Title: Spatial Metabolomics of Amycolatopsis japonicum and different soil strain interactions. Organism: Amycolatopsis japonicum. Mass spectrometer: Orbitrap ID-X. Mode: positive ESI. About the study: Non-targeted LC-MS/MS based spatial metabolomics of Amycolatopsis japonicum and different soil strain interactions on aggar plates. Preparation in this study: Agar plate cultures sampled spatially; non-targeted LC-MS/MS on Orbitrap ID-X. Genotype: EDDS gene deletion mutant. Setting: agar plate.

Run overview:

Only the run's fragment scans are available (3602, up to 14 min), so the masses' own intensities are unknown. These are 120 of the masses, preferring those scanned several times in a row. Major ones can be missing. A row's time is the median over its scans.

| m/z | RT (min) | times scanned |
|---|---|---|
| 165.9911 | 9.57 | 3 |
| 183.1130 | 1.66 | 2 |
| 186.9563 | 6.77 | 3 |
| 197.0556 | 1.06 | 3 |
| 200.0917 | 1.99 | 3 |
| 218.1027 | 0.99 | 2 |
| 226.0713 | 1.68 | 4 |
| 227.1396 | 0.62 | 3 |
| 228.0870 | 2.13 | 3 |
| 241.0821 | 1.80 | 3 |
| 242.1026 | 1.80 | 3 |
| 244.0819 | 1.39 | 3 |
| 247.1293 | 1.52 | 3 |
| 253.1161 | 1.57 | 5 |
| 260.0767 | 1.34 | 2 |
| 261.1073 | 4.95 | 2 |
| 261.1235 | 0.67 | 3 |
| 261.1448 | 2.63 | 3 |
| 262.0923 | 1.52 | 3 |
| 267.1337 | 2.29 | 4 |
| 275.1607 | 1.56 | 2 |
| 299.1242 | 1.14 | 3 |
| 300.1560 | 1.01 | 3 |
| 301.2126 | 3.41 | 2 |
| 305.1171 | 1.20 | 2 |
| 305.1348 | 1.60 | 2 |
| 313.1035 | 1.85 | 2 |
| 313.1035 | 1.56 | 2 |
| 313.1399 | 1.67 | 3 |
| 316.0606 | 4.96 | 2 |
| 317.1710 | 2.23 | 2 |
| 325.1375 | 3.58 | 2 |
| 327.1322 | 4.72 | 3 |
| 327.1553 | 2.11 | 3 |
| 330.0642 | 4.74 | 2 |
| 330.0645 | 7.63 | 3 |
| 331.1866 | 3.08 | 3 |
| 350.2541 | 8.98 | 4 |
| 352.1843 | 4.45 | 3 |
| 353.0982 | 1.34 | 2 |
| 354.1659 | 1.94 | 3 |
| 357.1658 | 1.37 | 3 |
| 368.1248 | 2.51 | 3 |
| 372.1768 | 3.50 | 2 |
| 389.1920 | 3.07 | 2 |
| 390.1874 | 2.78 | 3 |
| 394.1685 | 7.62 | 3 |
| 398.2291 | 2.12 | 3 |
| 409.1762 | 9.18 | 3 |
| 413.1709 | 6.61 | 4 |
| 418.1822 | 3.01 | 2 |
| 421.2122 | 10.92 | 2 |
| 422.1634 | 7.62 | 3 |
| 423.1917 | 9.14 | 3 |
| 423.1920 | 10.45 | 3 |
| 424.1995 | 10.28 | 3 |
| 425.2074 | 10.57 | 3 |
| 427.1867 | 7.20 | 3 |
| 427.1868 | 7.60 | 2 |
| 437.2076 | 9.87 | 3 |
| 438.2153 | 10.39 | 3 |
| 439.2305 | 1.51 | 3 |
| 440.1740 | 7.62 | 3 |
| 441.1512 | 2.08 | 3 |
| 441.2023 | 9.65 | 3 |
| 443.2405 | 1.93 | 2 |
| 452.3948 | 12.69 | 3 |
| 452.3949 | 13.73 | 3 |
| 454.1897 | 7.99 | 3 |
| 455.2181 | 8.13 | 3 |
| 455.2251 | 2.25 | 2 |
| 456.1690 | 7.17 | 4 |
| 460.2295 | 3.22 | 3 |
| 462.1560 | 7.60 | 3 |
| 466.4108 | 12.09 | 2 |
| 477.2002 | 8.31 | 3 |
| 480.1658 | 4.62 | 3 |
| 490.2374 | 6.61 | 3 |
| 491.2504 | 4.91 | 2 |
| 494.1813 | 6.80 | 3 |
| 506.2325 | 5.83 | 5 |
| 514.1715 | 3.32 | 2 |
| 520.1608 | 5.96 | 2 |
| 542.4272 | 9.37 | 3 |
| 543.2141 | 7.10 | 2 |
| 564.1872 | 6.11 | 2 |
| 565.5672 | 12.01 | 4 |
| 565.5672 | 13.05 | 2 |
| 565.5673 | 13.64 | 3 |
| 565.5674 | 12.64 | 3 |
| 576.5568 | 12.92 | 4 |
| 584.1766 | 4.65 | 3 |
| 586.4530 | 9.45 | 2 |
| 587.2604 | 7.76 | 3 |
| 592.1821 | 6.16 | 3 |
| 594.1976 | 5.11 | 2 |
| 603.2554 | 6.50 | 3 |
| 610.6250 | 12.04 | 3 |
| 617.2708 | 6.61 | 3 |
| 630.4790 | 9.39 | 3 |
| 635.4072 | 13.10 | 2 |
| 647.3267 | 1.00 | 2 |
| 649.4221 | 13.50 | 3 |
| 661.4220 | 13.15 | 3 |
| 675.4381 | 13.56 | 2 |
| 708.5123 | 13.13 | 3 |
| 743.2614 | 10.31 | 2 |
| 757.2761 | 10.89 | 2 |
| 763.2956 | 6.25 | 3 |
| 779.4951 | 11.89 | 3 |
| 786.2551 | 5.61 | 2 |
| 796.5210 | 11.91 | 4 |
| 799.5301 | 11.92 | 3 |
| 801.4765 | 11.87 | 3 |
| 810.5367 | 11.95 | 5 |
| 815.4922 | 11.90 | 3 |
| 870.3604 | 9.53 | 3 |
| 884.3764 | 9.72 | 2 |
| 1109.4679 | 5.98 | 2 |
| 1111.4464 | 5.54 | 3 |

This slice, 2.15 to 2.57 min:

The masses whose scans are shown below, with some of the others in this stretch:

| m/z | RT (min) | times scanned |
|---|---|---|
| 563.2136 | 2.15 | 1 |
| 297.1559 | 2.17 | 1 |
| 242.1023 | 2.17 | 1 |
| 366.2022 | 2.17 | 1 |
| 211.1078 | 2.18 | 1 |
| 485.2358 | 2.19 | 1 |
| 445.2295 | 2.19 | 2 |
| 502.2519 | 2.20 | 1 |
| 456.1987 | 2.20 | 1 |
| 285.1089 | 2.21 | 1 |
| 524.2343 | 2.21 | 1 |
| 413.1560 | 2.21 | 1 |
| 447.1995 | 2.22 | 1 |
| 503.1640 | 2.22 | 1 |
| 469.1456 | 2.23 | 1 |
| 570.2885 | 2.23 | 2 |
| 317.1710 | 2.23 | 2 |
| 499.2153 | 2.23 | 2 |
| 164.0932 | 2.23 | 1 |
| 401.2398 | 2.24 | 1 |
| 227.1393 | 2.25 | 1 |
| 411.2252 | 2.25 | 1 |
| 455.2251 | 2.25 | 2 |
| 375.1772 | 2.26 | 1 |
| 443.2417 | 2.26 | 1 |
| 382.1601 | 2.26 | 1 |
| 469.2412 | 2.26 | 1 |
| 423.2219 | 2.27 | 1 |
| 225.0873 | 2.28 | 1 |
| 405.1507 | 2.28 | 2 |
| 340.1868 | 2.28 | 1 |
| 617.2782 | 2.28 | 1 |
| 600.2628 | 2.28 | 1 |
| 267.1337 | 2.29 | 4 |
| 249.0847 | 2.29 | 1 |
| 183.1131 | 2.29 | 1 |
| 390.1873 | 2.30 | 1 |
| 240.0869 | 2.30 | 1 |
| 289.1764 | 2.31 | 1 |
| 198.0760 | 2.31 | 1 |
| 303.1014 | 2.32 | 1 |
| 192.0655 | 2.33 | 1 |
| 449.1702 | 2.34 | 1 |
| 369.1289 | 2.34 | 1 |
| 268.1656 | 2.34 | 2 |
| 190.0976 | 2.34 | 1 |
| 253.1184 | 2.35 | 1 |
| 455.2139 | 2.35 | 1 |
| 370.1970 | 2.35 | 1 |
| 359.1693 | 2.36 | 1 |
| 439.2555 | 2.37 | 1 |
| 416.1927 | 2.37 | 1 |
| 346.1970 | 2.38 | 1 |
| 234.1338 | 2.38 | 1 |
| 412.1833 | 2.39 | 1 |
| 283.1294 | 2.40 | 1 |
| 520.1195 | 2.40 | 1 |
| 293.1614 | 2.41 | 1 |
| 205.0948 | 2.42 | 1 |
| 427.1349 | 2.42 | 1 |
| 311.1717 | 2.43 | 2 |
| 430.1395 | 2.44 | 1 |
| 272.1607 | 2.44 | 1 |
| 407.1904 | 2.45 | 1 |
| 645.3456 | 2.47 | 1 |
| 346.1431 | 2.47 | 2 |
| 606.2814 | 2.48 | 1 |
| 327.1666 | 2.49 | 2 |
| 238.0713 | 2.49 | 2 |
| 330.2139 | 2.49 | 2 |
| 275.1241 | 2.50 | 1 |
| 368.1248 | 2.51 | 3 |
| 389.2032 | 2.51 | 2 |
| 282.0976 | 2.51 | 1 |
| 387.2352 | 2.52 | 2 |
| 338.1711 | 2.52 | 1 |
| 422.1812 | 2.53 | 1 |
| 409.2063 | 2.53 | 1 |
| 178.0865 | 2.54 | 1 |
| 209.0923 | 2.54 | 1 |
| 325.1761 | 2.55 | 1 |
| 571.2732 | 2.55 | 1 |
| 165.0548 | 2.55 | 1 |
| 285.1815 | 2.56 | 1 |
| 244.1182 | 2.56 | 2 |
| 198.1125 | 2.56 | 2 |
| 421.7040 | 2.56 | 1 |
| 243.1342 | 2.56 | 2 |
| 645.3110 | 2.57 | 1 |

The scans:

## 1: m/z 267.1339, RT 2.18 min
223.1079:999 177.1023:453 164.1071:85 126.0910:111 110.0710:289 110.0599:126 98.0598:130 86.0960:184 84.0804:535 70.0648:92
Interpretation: Likely formula C13H18N2O4 ([M+H]+, ion C13H19N2O4+). Likely class: Carboxylic acids and derivatives. This scan alone may not settle the call.
Peak formulas, by exact mass:
- m/z 70.0648 C4H8N+
- m/z 84.0804 C5H10N+
- m/z 86.0960 C5H12N+
- m/z 98.0598 C5H8NO+
- m/z 110.0599 C6H8NO+
- m/z 126.0910 C7H12NO+
- m/z 164.1071 C10H14NO+
- m/z 177.1023 C10H13N2O+ loss of C3H6O3
- m/z 223.1079 C11H15N2O3+ loss of C2H4O

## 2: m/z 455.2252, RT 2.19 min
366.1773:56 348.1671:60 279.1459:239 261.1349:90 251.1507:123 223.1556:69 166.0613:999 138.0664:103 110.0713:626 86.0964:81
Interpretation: Likely formula C19H30N6O7 ([M+H]+, ion C19H31N6O7+). Likely class: Polypeptides.
Peak formulas, by exact mass:
- m/z 86.0964 C5H12N+
- m/z 110.0713 C5H8N3+
- m/z 138.0664 C6H8N3O+
- m/z 166.0613 C7H8N3O2+
- m/z 223.1556 C11H19N4O+
- m/z 251.1507 C12H19N4O2+
- m/z 261.1349 C13H17N4O2+
- m/z 279.1459 C13H19N4O3+
- m/z 348.1671 C16H22N5O4+
- m/z 366.1773 C16H24N5O5+ loss of C3H7NO2

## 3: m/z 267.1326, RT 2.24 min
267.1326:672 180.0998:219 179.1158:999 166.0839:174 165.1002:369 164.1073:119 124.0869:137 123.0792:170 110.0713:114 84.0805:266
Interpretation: Likely formula C11H20N2O4 ([M+Na]+, ion C11H20N2NaO4+). Likely class: Carboxylic acids and derivatives.
Peak formulas, by exact mass:
- m/z 84.0805 C5H10N+
- m/z 164.1073 C10H14NO+
- m/z 165.1002 C7H14N2NaO+
- m/z 166.0839 C7H13NNaO2+
- m/z 179.1158 C8H16N2NaO+ loss of C3H4O3
- m/z 180.0998 C8H15NNaO2+ loss of C3H5NO2
- m/z 267.1326 precursor
Ranked candidates for C11H20N2O4 [M+Na]+:
- CC(=O)NCCCCCC(NC(C)=O)C(=O)O (in silico) (0.08)
- CC(=O)NC(CCCCN(C)C(C)=O)C(=O)O (in silico) (0.07)
- not listed (0.85)

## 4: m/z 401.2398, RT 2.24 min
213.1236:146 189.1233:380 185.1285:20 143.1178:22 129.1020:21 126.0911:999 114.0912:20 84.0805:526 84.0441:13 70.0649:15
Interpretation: Likely formula C18H32N4O6 ([M+H]+, ion C18H33N4O6+). Likely class: Carboxylic acids and derivatives.
Peak formulas, by exact mass:
- m/z 84.0805 C5H10N+
- m/z 126.0911 C7H12NO+
- m/z 189.1233 C8H17N2O3+
- m/z 213.1236 C10H17N2O3+
Ranked candidates for C18H32N4O6 [M+H]+:
- CC(=O)NCCCCC(NC(=O)C(CCCCNC(C)=O)NC(C)=O)C(=O)O (0.43)
- not listed (0.57)

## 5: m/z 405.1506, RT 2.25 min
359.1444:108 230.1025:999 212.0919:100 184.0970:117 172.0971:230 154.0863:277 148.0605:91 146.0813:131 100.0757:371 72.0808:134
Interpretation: Likely formula C16H24N2O10 ([M+H]+, ion C16H25N2O10+). Likely class: Carboxylic acids and derivatives.
Peak formulas, by exact mass:
- m/z 72.0808 C4H10N+
- m/z 100.0757 C5H10NO+
- m/z 146.0813 C6H12NO3+
- m/z 148.0605 C5H10NO4+
- m/z 154.0863 C8H12NO2+
- m/z 172.0971 C8H14NO3+
- m/z 184.0970 C9H14NO3+
- m/z 212.0919 C10H14NO4+
- m/z 230.1025 C10H16NO5+
- m/z 359.1444 C15H23N2O8+ loss of CH2O2

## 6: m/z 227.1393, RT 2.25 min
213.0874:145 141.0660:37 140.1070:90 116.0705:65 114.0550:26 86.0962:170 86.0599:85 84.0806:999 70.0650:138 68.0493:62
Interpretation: Likely formula C11H18N2O3 ([M+H]+, ion C11H19N2O3+). Likely class: Carboxylic acids and derivatives.
Peak formulas, by exact mass:
- m/z 68.0493 C4H6N+
- m/z 70.0650 C4H8N+
- m/z 84.0806 C5H10N+
- m/z 86.0599 C4H8NO+
- m/z 86.0962 C5H12N+
- m/z 116.0705 C5H10NO2+
- m/z 140.1070 C8H14NO+ loss of C3H5NO2
Ranked candidates for C11H18N2O3 [M+H]+:
- CC(C)CC1NC(=O)C2C(O)CCN2C1=O (0.34)
- cyclo(L-Leu-L-4-Hyp), CC(C)CC1NC(=O)C2CC(O)CN2C1=O (0.10)
- CC(C)CC1N=C(O)C2CCC(O)N2C1=O (0.04)
- CCC(C)C1NC(=O)C2C(O)CCN2C1=O (0.04)
- not listed (0.48)

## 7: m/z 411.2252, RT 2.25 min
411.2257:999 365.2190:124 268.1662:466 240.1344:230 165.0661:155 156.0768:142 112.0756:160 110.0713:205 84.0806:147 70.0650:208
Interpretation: Neutral losses: CH2O2 to 365.2190. Fragments with one fitting formula: 156.0768 C6H10N3O2+, 112.0756 C6H10NO+, 110.0713 C5H8N3+, 84.0806 C5H10N+, 70.0650 C4H8N+. Tentative formulas, best first: C19H31N4O6+, score 0.18. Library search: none.

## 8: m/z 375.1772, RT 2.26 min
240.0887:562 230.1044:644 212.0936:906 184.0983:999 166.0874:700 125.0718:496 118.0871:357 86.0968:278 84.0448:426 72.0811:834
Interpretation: Likely formula C16H26N2O8 ([M+H]+, ion C16H27N2O8+). Likely class: Carboxylic acids and derivatives.
Peak formulas, by exact mass:
- m/z 72.0811 C4H10N+
- m/z 84.0448 C4H6NO+
- m/z 86.0968 C5H12N+
- m/z 118.0871 C5H12NO2+
- m/z 125.0718 C6H9N2O+
- m/z 212.0936 C13H12N2O+•
- m/z 230.1044 C13H14N2O2+•
- m/z 240.0887 C14H12N2O2+•

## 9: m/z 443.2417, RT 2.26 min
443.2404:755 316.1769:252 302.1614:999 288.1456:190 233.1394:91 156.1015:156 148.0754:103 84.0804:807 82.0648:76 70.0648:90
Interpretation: Likely formula C22H30N6O4 ([M+H]+, ion C22H31N6O4+).
Peak formulas, by exact mass:
- m/z 70.0648 C4H8N+
- m/z 82.0648 C5H8N+
- m/z 84.0804 C5H10N+
- m/z 148.0754 C9H10NO+
- m/z 156.1015 C8H14NO2+
- m/z 233.1394 C12H17N4O+
- m/z 288.1456 C14H18N5O2+
- m/z 302.1614 C15H20N5O2+
- m/z 316.1769 C16H22N5O2+
- m/z 443.2404 precursor

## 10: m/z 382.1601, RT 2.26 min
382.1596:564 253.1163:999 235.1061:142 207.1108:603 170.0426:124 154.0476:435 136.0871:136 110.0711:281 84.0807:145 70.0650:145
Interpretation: Neutral losses: C5H7NO3 to 253.1163. Fragments with one fitting formula: 136.0871 C7H10N3+, 110.0711 C5H8N3+, 84.0807 C5H10N+, 70.0650 C4H8N+. No formula scored well. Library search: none.

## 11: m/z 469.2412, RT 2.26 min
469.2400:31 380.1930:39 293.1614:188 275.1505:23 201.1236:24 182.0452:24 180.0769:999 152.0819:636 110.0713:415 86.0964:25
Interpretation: Likely formula C20H32N6O7 ([M+H]+, ion C20H33N6O7+). Likely class: Polypeptides.
Peak formulas, by exact mass:
- m/z 110.0713 C5H8N3+
- m/z 152.0819 C7H10N3O+
- m/z 180.0769 C8H10N3O2+
- m/z 293.1614 C14H21N4O3+
- m/z 469.2400 precursor
Ranked candidates for C20H32N6O7 [M+H]+:
- CC(=O)NC(Cc1cnc[nH]1)C(=O)NC(CC(C)C)C(=O)NC(CO)C(=O)NC(C)C(=O)O (in silico) (0.12)
- not listed (0.88)

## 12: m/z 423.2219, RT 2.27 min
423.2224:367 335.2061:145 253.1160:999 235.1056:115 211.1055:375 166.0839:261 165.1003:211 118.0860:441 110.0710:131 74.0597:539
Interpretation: Elutes with scan 4, and the two masses fit one molecule, C18H32N4O6, as [M+H]+ there and [M+Na]+ here. That would make the ion C18H32N4NaO6+.
Peak formulas, by exact mass:
- m/z 74.0597 C3H8NO+
- m/z 110.0710 C5H8N3+
- m/z 118.0860 C5H12NO2+
- m/z 165.1003 C7H14N2NaO+
- m/z 166.0839 C7H13NNaO2+
- m/z 211.1055 C8H16N2NaO3+
- m/z 235.1056 C10H16N2NaO3+
- m/z 253.1160 C10H18N2NaO4+
- m/z 335.2061 C15H28N4NaO3+ loss of C3H4O3
- m/z 423.2224 precursor
Ranked candidates for C18H32N4O6 [M+Na]+:
- CC(=O)NCCCCC(NC(=O)C(CCCCNC(C)=O)NC(C)=O)C(=O)O (0.45)
- not listed (0.55)

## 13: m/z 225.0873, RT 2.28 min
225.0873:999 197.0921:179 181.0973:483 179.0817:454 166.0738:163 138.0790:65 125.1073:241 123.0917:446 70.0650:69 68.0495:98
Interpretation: Composition C10H13N2O4+; not identified further.
Peak formulas, by exact mass:
- m/z 68.0495 C4H6N+
- m/z 70.0650 C4H8N+
- m/z 123.0917 C7H11N2+
- m/z 125.1073 C7H13N2+ loss of C3O4
- m/z 138.0790 C7H10N2O+•
- m/z 166.0738 C8H10N2O2+•
- m/z 179.0817 C9H11N2O2+ loss of CH2O2
- m/z 181.0973 C9H13N2O2+ loss of CO2
- m/z 197.0921 C9H13N2O3+ loss of CO
- m/z 225.0873 precursor

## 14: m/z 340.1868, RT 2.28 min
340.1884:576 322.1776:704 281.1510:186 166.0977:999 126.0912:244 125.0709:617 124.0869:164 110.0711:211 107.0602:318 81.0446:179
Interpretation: Tentative composition C16H26N3O5+.
Peak formulas, by exact mass:
- m/z 81.0446 C4H5N2+
- m/z 107.0602 C6H7N2+
- m/z 110.0711 C5H8N3+
- m/z 124.0869 C6H10N3+
- m/z 125.0709 C6H9N2O+
- m/z 126.0912 C7H12NO+
- m/z 166.0977 C8H12N3O+
- m/z 340.1884 precursor

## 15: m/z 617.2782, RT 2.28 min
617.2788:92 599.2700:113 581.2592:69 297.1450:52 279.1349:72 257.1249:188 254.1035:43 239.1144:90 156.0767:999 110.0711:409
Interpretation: Tentative composition C25H41N6O12+. Another ion of the same compound would help confirm this.
Peak formulas, by exact mass:
- m/z 110.0711 C5H8N3+
- m/z 156.0767 C6H10N3O2+
- m/z 239.1144 C10H15N4O3+
- m/z 254.1035 C13H12N5O+
- m/z 257.1249 C10H17N4O4+
- m/z 279.1349 C15H15N6+
- m/z 617.2788 precursor

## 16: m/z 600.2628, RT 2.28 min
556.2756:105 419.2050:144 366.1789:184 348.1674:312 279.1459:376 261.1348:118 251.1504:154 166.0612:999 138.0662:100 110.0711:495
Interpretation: Tentative composition C24H38N7O11+.
Peak formulas, by exact mass:
- m/z 110.0711 C5H8N3+
- m/z 138.0662 C6H8N3O+
- m/z 166.0612 C7H8N3O2+
- m/z 251.1504 C12H19N4O2+
- m/z 261.1348 C13H17N4O2+
- m/z 279.1459 C13H19N4O3+
- m/z 348.1674 C16H22N5O4+
- m/z 366.1789 C18H26N2O6+•

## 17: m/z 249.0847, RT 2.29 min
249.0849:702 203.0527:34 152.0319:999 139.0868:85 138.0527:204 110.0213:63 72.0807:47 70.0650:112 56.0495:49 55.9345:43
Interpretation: Likely formula C10H14N2O4 ([M+Na]+, ion C10H14N2NaO4+). Likely class: Carboxylic acids and derivatives.
Peak formulas, by exact mass:
- m/z 56.0495 C3H6N+
- m/z 70.0650 C4H8N+
- m/z 72.0807 C4H10N+
- m/z 110.0213 C3H5NNaO2+
- m/z 138.0527 C5H9NNaO2+
- m/z 139.0868 C7H11N2O+
- m/z 152.0319 C5H7NNaO3+ loss of C5H7NO
- m/z 249.0849 precursor
Ranked candidates for C10H14N2O4 [M+Na]+:
- C=C(NC(C)=O)C(=O)N1CCCC1C(=O)O (in silico) (0.12)
- PyroGlu-Pro, O=C1CCC(C(=O)N2CCCC2C(=O)O)N1 (0.06)
- CC1NC(C(=O)N2CCCC2C(=O)O)=CO1 (0.04)
- not listed (0.78)

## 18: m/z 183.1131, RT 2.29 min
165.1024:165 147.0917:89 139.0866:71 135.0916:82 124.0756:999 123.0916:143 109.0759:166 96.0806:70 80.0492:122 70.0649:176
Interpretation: Composition C9H15N2O2+; not identified further. May be an in-source fragment.
Peak formulas, by exact mass:
- m/z 70.0649 C4H8N+
- m/z 80.0492 C5H6N+
- m/z 96.0806 C6H10N+ loss of C3H5NO2
- m/z 109.0759 C6H9N2+ loss of C3H6O2
- m/z 123.0916 C7H11N2+ loss of C2H4O2
- m/z 124.0756 C7H10NO+ loss of C2H5NO
- m/z 135.0916 C8H11N2+ loss of CH4O2
- m/z 139.0866 C7H11N2O+ loss of C2H4O
- m/z 147.0917 C9H11N2+ loss of 2 H2O
- m/z 165.1024 C9H13N2O+ loss of H2O

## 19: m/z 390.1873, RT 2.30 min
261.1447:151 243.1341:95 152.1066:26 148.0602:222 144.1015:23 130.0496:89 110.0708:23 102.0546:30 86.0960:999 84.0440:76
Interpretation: [M+H]+ of C16H27N3O8; a weak lead is Leu-Glu-Glu, CC(C)CC(N)C(=O)NC(CCC(=O)O)C(=O)NC(CCC(=O)O)C(=O)O or something close to it. Likely class: Polypeptides.
Peak formulas, by exact mass:
- m/z 84.0440 C4H6NO+
- m/z 86.0960 C5H12N+
- m/z 130.0496 C5H8NO3+
- m/z 148.0602 C5H10NO4+
- m/z 243.1341 C11H19N2O4+
- m/z 261.1447 C11H21N2O5+
Ranked candidates for C16H27N3O8 [M+H]+:
- Leu-Glu-Glu, CC(C)CC(N)C(=O)NC(CCC(=O)O)C(=O)NC(CCC(=O)O)C(=O)O (0.33)
- Ile-Glu-Glu, CCC(C)C(N)C(=O)NC(CCC(=O)O)C(=O)NC(CCC(=O)O)C(=O)O (0.06)
- not listed (0.61)

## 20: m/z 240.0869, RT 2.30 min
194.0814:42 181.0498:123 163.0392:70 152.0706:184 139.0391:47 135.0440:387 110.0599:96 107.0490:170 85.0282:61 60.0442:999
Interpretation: Composition C11H14NO5+; not identified further. Likely class: Carboxylic acids and derivatives.
Peak formulas, by exact mass:
- m/z 60.0442 C2H6NO+
- m/z 85.0282 C4H5O2+
- m/z 107.0490 C7H7O+
- m/z 110.0599 C6H8NO+
- m/z 135.0440 C8H7O2+
- m/z 139.0391 C7H7O3+
- m/z 152.0706 C8H10NO2+ loss of C3H4O3
- m/z 163.0392 C9H7O3+ loss of C2H7NO2
- m/z 181.0498 C9H9O4+ loss of C2H5NO
- m/z 194.0814 C10H12NO3+ loss of CH2O2

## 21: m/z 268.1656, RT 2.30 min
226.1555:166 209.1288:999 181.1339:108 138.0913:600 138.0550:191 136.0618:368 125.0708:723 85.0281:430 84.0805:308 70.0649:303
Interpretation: Tentative composition C13H22N3O3+. Likely class: Carboxylic acids and derivatives.
Peak formulas, by exact mass:
- m/z 70.0649 C4H8N+
- m/z 84.0805 C5H10N+
- m/z 85.0281 C4H5O2+
- m/z 125.0708 C6H9N2O+
- m/z 138.0550 C7H8NO2+
- m/z 138.0913 C8H12NO+
- m/z 181.1339 C10H17N2O+ loss of C3H5NO2
- m/z 209.1288 C11H17N2O2+ loss of C2H5NO
- m/z 226.1555 C11H20N3O2+ loss of C2H2O

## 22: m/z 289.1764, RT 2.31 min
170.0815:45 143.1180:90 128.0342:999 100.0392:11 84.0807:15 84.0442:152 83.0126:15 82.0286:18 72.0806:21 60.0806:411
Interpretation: Tentative composition C13H25N2O5+.
Peak formulas, by exact mass:
- m/z 60.0806 C3H10N+
- m/z 84.0442 C4H6NO+
- m/z 128.0342 C5H6NO3+
- m/z 143.1180 C7H15N2O+
- m/z 170.0815 C8H12NO3+

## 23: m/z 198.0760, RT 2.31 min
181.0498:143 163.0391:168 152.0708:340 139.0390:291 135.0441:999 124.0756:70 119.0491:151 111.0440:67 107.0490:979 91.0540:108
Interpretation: Composition C9H12NO4+; not identified further.
Peak formulas, by exact mass:
- m/z 91.0540 C7H7+
- m/z 107.0490 C7H7O+ loss of C2H5NO3
- m/z 111.0440 C6H7O2+ loss of C3H5NO2
- m/z 119.0491 C8H7O+ loss of CH5NO3
- m/z 124.0756 C7H10NO+ loss of C2H2O3
- m/z 135.0441 C8H7O2+ loss of CH5NO2
- m/z 139.0390 C7H7O3+ loss of C2H5NO
- m/z 152.0708 C8H10NO2+ loss of CH2O2
- m/z 163.0391 C9H7O3+ loss of H2O + NH3
- m/z 181.0498 C9H9O4+ loss of NH3

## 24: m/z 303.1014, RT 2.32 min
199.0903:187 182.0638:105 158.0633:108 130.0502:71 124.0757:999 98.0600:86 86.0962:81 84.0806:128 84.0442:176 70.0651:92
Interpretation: Tentative composition C12H19N2O5S+.
Peak formulas, by exact mass:
- m/z 70.0651 C4H8N+
- m/z 84.0442 C4H6NO+
- m/z 84.0806 C5H10N+
- m/z 86.0962 C5H12N+
- m/z 98.0600 C5H8NO+
- m/z 124.0757 C7H10NO+
- m/z 130.0502 C5H8NO3+
- m/z 158.0633 C7H12NOS+
- m/z 182.0638 C9H12NOS+
- m/z 199.0903 C9H15N2OS+

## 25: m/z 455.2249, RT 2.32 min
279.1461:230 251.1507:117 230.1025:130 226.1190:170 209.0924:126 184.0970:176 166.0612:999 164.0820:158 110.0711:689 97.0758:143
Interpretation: Likely formula C19H30N6O7 ([M+H]+, ion C19H31N6O7+). Likely class: Polypeptides.
Peak formulas, by exact mass:
- m/z 97.0758 C5H9N2+
- m/z 110.0711 C5H8N3+
- m/z 164.0820 C8H10N3O+
- m/z 166.0612 C7H8N3O2+
- m/z 184.0970 C9H14NO3+
- m/z 209.0924 C10H13N2O3+
- m/z 226.1190 C10H16N3O3+
- m/z 230.1025 C10H16NO5+
- m/z 251.1507 C12H19N4O2+

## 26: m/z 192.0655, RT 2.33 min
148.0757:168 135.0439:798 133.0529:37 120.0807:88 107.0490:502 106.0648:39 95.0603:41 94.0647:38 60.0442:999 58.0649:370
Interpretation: Likely formula C10H9NO3 ([M+H]+, ion C10H10NO3+).
Peak formulas, by exact mass:
- m/z 60.0442 C2H6NO+
- m/z 107.0490 C7H7O+ loss of C3H3NO2
- m/z 120.0807 C8H10N+ loss of C2O3
- m/z 135.0439 C8H7O2+ loss of C2H3NO
- m/z 148.0757 C9H10NO+ loss of CO2

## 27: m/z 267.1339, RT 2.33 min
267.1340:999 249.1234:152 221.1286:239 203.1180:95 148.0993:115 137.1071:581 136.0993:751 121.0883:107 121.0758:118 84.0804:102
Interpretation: Likely formula C13H18N2O4 ([M+H]+, ion C13H19N2O4+). Likely class: Carboxylic acids and derivatives.
Peak formulas, by exact mass:
- m/z 84.0804 C5H10N+
- m/z 121.0758 C7H9N2+
- m/z 121.0883 C8H11N+•
- m/z 136.0993 C8H12N2+•
- m/z 137.1071 C8H13N2+
- m/z 148.0993 C9H12N2+•
- m/z 203.1180 C12H15N2O+ loss of CH2O2 + H2O
- m/z 221.1286 C12H17N2O2+ loss of CH2O2
- m/z 249.1234 C13H17N2O3+ loss of H2O
- m/z 267.1340 precursor

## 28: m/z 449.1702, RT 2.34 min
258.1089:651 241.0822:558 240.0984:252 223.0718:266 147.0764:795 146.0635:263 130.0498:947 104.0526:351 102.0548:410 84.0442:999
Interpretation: Likely formula C17H28N4O8S ([M+H]+, ion C17H29N4O8S+). Likely class: Polypeptides.
Peak formulas, by exact mass:
- m/z 84.0442 C4H6NO+
- m/z 102.0548 C4H8NO2+
- m/z 104.0526 C4H10NS+
- m/z 130.0498 C5H8NO3+
- m/z 146.0635 C6H12NOS+
- m/z 147.0764 C5H11N2O3+
- m/z 223.0718 C10H11N2O4+
- m/z 240.0984 C10H14N3O4+
- m/z 241.0822 C10H13N2O5+
- m/z 258.1089 C10H16N3O5+
Ranked candidates for C17H28N4O8S [M+H]+:
- CSCCC(NC(C)=O)C(=O)NC(CCC(=O)O)C(=O)NC(CCC(N)=O)C(=O)O (in silico) (0.10)
- not listed (0.90)

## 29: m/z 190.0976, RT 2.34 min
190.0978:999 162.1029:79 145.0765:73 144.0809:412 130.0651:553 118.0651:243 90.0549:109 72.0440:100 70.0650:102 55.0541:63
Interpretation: Likely formula C10H11N3O ([M+H]+, ion C10H12N3O+).
Peak formulas, by exact mass:
- m/z 55.0541 C4H7+
- m/z 70.0650 C4H8N+
- m/z 72.0440 C3H6NO+
- m/z 118.0651 C8H8N+ loss of C2H4N2O
- m/z 130.0651 C9H8N+ loss of CH4N2O
- m/z 145.0765 C9H9N2+ loss of CH3NO
- m/z 162.1029 C9H12N3+ loss of CO
- m/z 190.0978 precursor

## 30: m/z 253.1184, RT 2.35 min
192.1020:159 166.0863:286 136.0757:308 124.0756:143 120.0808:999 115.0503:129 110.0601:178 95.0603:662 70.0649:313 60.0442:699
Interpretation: Composition C12H17N2O4+; not identified further. Likely class: Carboxylic acids and derivatives.
Peak formulas, by exact mass:
- m/z 60.0442 C2H6NO+
- m/z 70.0649 C4H8N+
- m/z 95.0603 C5H7N2+
- m/z 110.0601 C6H8NO+
- m/z 115.0503 C4H7N2O2+
- m/z 120.0808 C8H10N+
- m/z 124.0756 C7H10NO+
- m/z 136.0757 C8H10NO+
- m/z 166.0863 C9H12NO2+ loss of C3H5NO2
- m/z 192.1020 C11H14NO2+ loss of CH3NO2

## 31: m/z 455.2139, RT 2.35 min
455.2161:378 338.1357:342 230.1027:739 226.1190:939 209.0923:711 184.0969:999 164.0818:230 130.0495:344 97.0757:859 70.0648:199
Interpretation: Tentative composition C20H31N4O8+. Another ion of the same compound would help confirm this.
Peak formulas, by exact mass:
- m/z 70.0648 C4H8N+
- m/z 97.0757 C5H9N2+
- m/z 130.0495 C5H8NO3+
- m/z 164.0818 C8H10N3O+
- m/z 184.0969 C9H14NO3+
- m/z 209.0923 C10H13N2O3+
- m/z 226.1190 C10H16N3O3+
- m/z 230.1027 C10H16NO5+
- m/z 455.2161 precursor

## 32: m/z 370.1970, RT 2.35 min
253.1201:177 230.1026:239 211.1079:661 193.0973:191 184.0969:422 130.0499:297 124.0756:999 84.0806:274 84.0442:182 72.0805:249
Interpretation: Tentative composition C17H28N3O6+. Another ion of the same compound would help confirm this.
Peak formulas, by exact mass:
- m/z 72.0805 C4H10N+
- m/z 84.0442 C4H6NO+
- m/z 84.0806 C5H10N+
- m/z 124.0756 C7H10NO+
- m/z 130.0499 C5H8NO3+
- m/z 184.0969 C9H14NO3+
- m/z 193.0973 C10H13N2O2+
- m/z 211.1079 C10H15N2O3+
- m/z 230.1026 C10H16NO5+
- m/z 253.1201 C15H15N3O+•

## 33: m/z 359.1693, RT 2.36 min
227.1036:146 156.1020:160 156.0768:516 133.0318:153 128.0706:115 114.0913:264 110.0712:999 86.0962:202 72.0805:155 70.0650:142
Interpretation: Fragments with one fitting formula: 156.1020 C8H14NO2+, 156.0768 C6H10N3O2+, 128.0706 C6H10NO2+, 114.0913 C6H12NO+, 110.0712 C5H8N3+, 86.0962 C5H12N+, 72.0805 C4H10N+, 70.0650 C4H8N+. No formula scored well. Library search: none.

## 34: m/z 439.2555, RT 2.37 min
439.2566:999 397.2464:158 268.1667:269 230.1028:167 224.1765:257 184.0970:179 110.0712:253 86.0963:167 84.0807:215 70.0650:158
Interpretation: Tentative composition C21H35N4O6+.
Peak formulas, by exact mass:
- m/z 70.0650 C4H8N+
- m/z 84.0807 C5H10N+
- m/z 86.0963 C5H12N+
- m/z 110.0712 C5H8N3+
- m/z 184.0970 C9H14NO3+
- m/z 224.1765 C12H22N3O+
- m/z 230.1028 C10H16NO5+
- m/z 268.1667 C15H24O4+•
- m/z 439.2566 precursor

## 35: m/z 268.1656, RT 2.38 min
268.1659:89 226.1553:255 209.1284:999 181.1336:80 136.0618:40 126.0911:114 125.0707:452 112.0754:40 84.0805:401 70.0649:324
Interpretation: Likely formula C13H21N3O3 ([M+H]+, ion C13H22N3O3+).
Peak formulas, by exact mass:
- m/z 70.0649 C4H8N+
- m/z 84.0805 C5H10N+
- m/z 125.0707 C6H9N2O+
- m/z 126.0911 C7H12NO+
- m/z 181.1336 C10H17N2O+ loss of C3H5NO2
- m/z 209.1284 C11H17N2O2+ loss of C2H5NO
- m/z 226.1553 C11H20N3O2+ loss of C2H2O
- m/z 268.1659 precursor
Ranked candidates for C13H21N3O3 [M+H]+:
- CC(=O)NCCCCC1NC(=O)C2CCCN2C1=O (in silico) (0.21)
- not listed (0.79)

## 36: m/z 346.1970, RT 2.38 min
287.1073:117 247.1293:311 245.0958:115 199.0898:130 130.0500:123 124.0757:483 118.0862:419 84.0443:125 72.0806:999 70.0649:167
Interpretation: Likely formula C15H27N3O6 ([M+H]+, ion C15H28N3O6+). Likely class: Carboxylic acids and derivatives.
Peak formulas, by exact mass:
- m/z 70.0649 C4H8N+
- m/z 72.0806 C4H10N+
- m/z 84.0443 C4H6NO+
- m/z 118.0862 C5H12NO2+
- m/z 124.0757 C7H10NO+
- m/z 130.0500 C5H8NO3+
- m/z 247.1293 C10H19N2O5+ loss of C5H9NO
Ranked candidates for C15H27N3O6 [M+H]+:
- CC(C)C(N)C(=O)NC(CCC(=O)NC(C(=O)O)C(C)C)C(=O)O (in silico) (0.19)
- Val-Glu-Val, CC(C)C(N)C(=O)NC(CCC(=O)O)C(=O)NC(C(=O)O)C(C)C (0.03)
- not listed (0.78)

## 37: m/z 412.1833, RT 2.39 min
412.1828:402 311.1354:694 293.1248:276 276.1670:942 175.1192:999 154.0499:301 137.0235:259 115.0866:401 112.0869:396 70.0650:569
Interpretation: Likely formula C17H25N5O7 ([M+H]+, ion C17H26N5O7+). Likely class: Carboxylic acids and derivatives.
Peak formulas, by exact mass:
- m/z 70.0650 C4H8N+
- m/z 112.0869 C5H10N3+
- m/z 115.0866 C5H11N2O+
- m/z 137.0235 C7H5O3+
- m/z 154.0499 C7H8NO3+
- m/z 175.1192 C6H15N4O2+
- m/z 276.1670 C10H22N5O4+
- m/z 293.1248 C13H17N4O4+
- m/z 311.1354 C13H19N4O5+
- m/z 412.1828 precursor
Ranked candidates for C17H25N5O7 [M+H]+:
- Benarthin, CC(O)C(NC(=O)C(CCCNC(=N)N)NC(=O)c1cccc(O)c1O)C(=O)O (0.47)
- not listed (0.53)

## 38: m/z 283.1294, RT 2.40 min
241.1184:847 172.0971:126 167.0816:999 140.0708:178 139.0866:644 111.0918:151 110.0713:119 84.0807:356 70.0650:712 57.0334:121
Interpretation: Likely formula C13H18N2O5 ([M+H]+, ion C13H19N2O5+).
Peak formulas, by exact mass:
- m/z 57.0334 C3H5O+
- m/z 70.0650 C4H8N+
- m/z 84.0807 C5H10N+
- m/z 111.0918 C6H11N2+
- m/z 139.0866 C7H11N2O+
- m/z 140.0708 C7H10NO2+
- m/z 167.0816 C8H11N2O2+
- m/z 172.0971 C8H14NO3+
- m/z 241.1184 C11H17N2O4+ loss of C2H2O

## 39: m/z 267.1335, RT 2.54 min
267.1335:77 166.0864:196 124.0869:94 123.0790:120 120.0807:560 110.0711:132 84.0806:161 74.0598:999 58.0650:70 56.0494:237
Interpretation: Formula C13H18N2O4, ion [M+H]+. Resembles H-Thr-Phe-OH (c1cccc(CC(NC(=O)C(N)C(C)O)C(=O)O)c1) but not peak for peak; possibly an isomer. Class: Organic acids and derivatives / Carboxylic acids and derivatives.
Peak formulas, by exact mass:
- m/z 56.0494 C3H6N+
- m/z 58.0650 C3H8N+
- m/z 74.0598 C3H8NO+
- m/z 84.0806 C5H10N+
- m/z 120.0807 C8H10N+
- m/z 166.0864 C9H12NO2+
- m/z 267.1335 precursor

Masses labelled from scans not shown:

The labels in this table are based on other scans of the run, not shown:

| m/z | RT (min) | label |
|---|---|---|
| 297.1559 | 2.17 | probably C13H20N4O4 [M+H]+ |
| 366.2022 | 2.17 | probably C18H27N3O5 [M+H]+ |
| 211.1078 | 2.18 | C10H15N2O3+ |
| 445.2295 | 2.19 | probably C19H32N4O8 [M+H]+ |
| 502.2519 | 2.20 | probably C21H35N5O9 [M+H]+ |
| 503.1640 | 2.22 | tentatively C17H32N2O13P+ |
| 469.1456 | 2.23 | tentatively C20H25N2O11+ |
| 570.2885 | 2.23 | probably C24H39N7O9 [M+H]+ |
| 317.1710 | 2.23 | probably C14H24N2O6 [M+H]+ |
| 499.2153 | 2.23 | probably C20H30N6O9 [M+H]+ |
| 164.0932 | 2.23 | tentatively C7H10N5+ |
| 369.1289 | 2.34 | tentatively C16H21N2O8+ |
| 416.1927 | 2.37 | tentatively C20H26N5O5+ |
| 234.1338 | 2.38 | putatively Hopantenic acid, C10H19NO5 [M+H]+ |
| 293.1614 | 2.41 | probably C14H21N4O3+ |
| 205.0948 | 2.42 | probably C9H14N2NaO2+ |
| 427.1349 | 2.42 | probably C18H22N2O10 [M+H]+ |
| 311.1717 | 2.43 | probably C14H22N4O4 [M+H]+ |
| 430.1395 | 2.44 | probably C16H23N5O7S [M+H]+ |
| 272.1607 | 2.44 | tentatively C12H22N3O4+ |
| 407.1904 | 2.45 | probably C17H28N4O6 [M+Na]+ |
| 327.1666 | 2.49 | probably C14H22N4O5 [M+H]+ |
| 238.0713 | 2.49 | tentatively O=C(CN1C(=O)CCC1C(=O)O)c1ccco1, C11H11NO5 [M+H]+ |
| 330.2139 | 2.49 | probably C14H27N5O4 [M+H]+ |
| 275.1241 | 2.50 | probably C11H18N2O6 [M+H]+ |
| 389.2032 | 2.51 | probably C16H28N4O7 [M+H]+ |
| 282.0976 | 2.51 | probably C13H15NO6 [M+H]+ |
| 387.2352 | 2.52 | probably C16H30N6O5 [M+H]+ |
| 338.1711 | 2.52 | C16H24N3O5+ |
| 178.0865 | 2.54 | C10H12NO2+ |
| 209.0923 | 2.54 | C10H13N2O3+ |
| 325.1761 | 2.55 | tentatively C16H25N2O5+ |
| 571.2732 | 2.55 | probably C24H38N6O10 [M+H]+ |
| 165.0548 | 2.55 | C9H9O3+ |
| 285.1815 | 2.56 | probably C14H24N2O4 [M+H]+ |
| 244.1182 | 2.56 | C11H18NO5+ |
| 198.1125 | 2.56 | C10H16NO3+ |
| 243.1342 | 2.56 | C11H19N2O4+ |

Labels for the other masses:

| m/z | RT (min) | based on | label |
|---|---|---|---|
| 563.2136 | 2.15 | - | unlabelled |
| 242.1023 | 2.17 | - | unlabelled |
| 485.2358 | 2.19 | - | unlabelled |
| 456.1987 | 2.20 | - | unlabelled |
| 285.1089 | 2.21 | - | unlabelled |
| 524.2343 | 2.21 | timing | probably [M+Na]+ of the molecule that gives 502.2519 (C21H35N5O9) |
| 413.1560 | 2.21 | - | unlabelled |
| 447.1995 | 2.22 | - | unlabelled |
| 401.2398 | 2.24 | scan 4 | probably C18H32N4O6 [M+H]+ |
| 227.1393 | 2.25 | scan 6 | probably C11H18N2O3 [M+H]+ |
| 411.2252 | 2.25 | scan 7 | unlabelled |
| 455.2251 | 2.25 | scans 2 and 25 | probably C19H30N6O7 [M+H]+ |
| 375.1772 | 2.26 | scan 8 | probably C16H26N2O8 [M+H]+ |
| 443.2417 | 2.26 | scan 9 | probably C22H30N6O4 [M+H]+ |
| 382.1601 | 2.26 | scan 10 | unlabelled |
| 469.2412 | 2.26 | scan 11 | probably C20H32N6O7 [M+H]+ |
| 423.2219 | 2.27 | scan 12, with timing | probably [M+Na]+ of the molecule that gives 401.2398 (C18H32N4O6) |
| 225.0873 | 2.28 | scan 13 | C10H13N2O4+ |
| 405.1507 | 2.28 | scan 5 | probably C16H24N2O10 [M+H]+ |
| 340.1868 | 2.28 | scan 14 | tentatively C16H26N3O5+ |
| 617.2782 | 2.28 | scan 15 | tentatively C25H41N6O12+ |
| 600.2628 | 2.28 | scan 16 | tentatively C24H38N7O11+ |
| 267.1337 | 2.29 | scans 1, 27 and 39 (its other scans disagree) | tentatively H-Thr-Phe-OH or an isomer, C13H18N2O4 [M+H]+ |
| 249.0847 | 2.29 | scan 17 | probably C10H14N2O4 [M+Na]+ |
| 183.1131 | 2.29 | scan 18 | C9H15N2O2+ |
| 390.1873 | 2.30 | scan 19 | tentatively Leu-Glu-Glu or an isomer, C16H27N3O8 [M+H]+ |
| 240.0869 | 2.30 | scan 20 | C11H14NO5+ |
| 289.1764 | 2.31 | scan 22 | tentatively C13H25N2O5+ |
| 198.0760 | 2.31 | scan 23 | C9H12NO4+ |
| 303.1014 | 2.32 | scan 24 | tentatively C12H19N2O5S+ |
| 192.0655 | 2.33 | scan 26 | probably C10H9NO3 [M+H]+ |
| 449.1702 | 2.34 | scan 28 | probably C17H28N4O8S [M+H]+ |
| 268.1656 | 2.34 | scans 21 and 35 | probably C13H21N3O3 [M+H]+ |
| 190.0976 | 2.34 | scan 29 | probably C10H11N3O [M+H]+ |
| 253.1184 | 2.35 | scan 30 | C12H17N2O4+ |
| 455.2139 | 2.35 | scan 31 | tentatively C20H31N4O8+ |
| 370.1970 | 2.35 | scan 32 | tentatively C17H28N3O6+ |
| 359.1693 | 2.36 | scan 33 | unlabelled |
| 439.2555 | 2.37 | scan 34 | tentatively C21H35N4O6+ |
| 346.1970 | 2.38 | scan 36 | probably C15H27N3O6 [M+H]+ |
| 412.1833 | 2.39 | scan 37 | probably C17H25N5O7 [M+H]+ |
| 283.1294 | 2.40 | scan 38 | probably C13H18N2O5 [M+H]+ |
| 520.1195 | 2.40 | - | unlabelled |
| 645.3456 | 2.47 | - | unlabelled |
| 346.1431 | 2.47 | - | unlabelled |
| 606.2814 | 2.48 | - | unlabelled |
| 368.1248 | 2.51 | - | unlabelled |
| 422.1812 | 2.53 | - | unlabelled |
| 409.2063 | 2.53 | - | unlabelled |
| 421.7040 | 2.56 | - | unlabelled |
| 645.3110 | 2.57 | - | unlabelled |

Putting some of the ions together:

- At 2.20 min, 2 masses probably come from one molecule, C21H35N5O9: 502.2519 [M+H]+ and 524.2343 [M+Na]+.
- At 2.24 min, 2 masses probably come from one molecule, C18H32N4O6: 401.2398 [M+H]+ and 423.2219 [M+Na]+.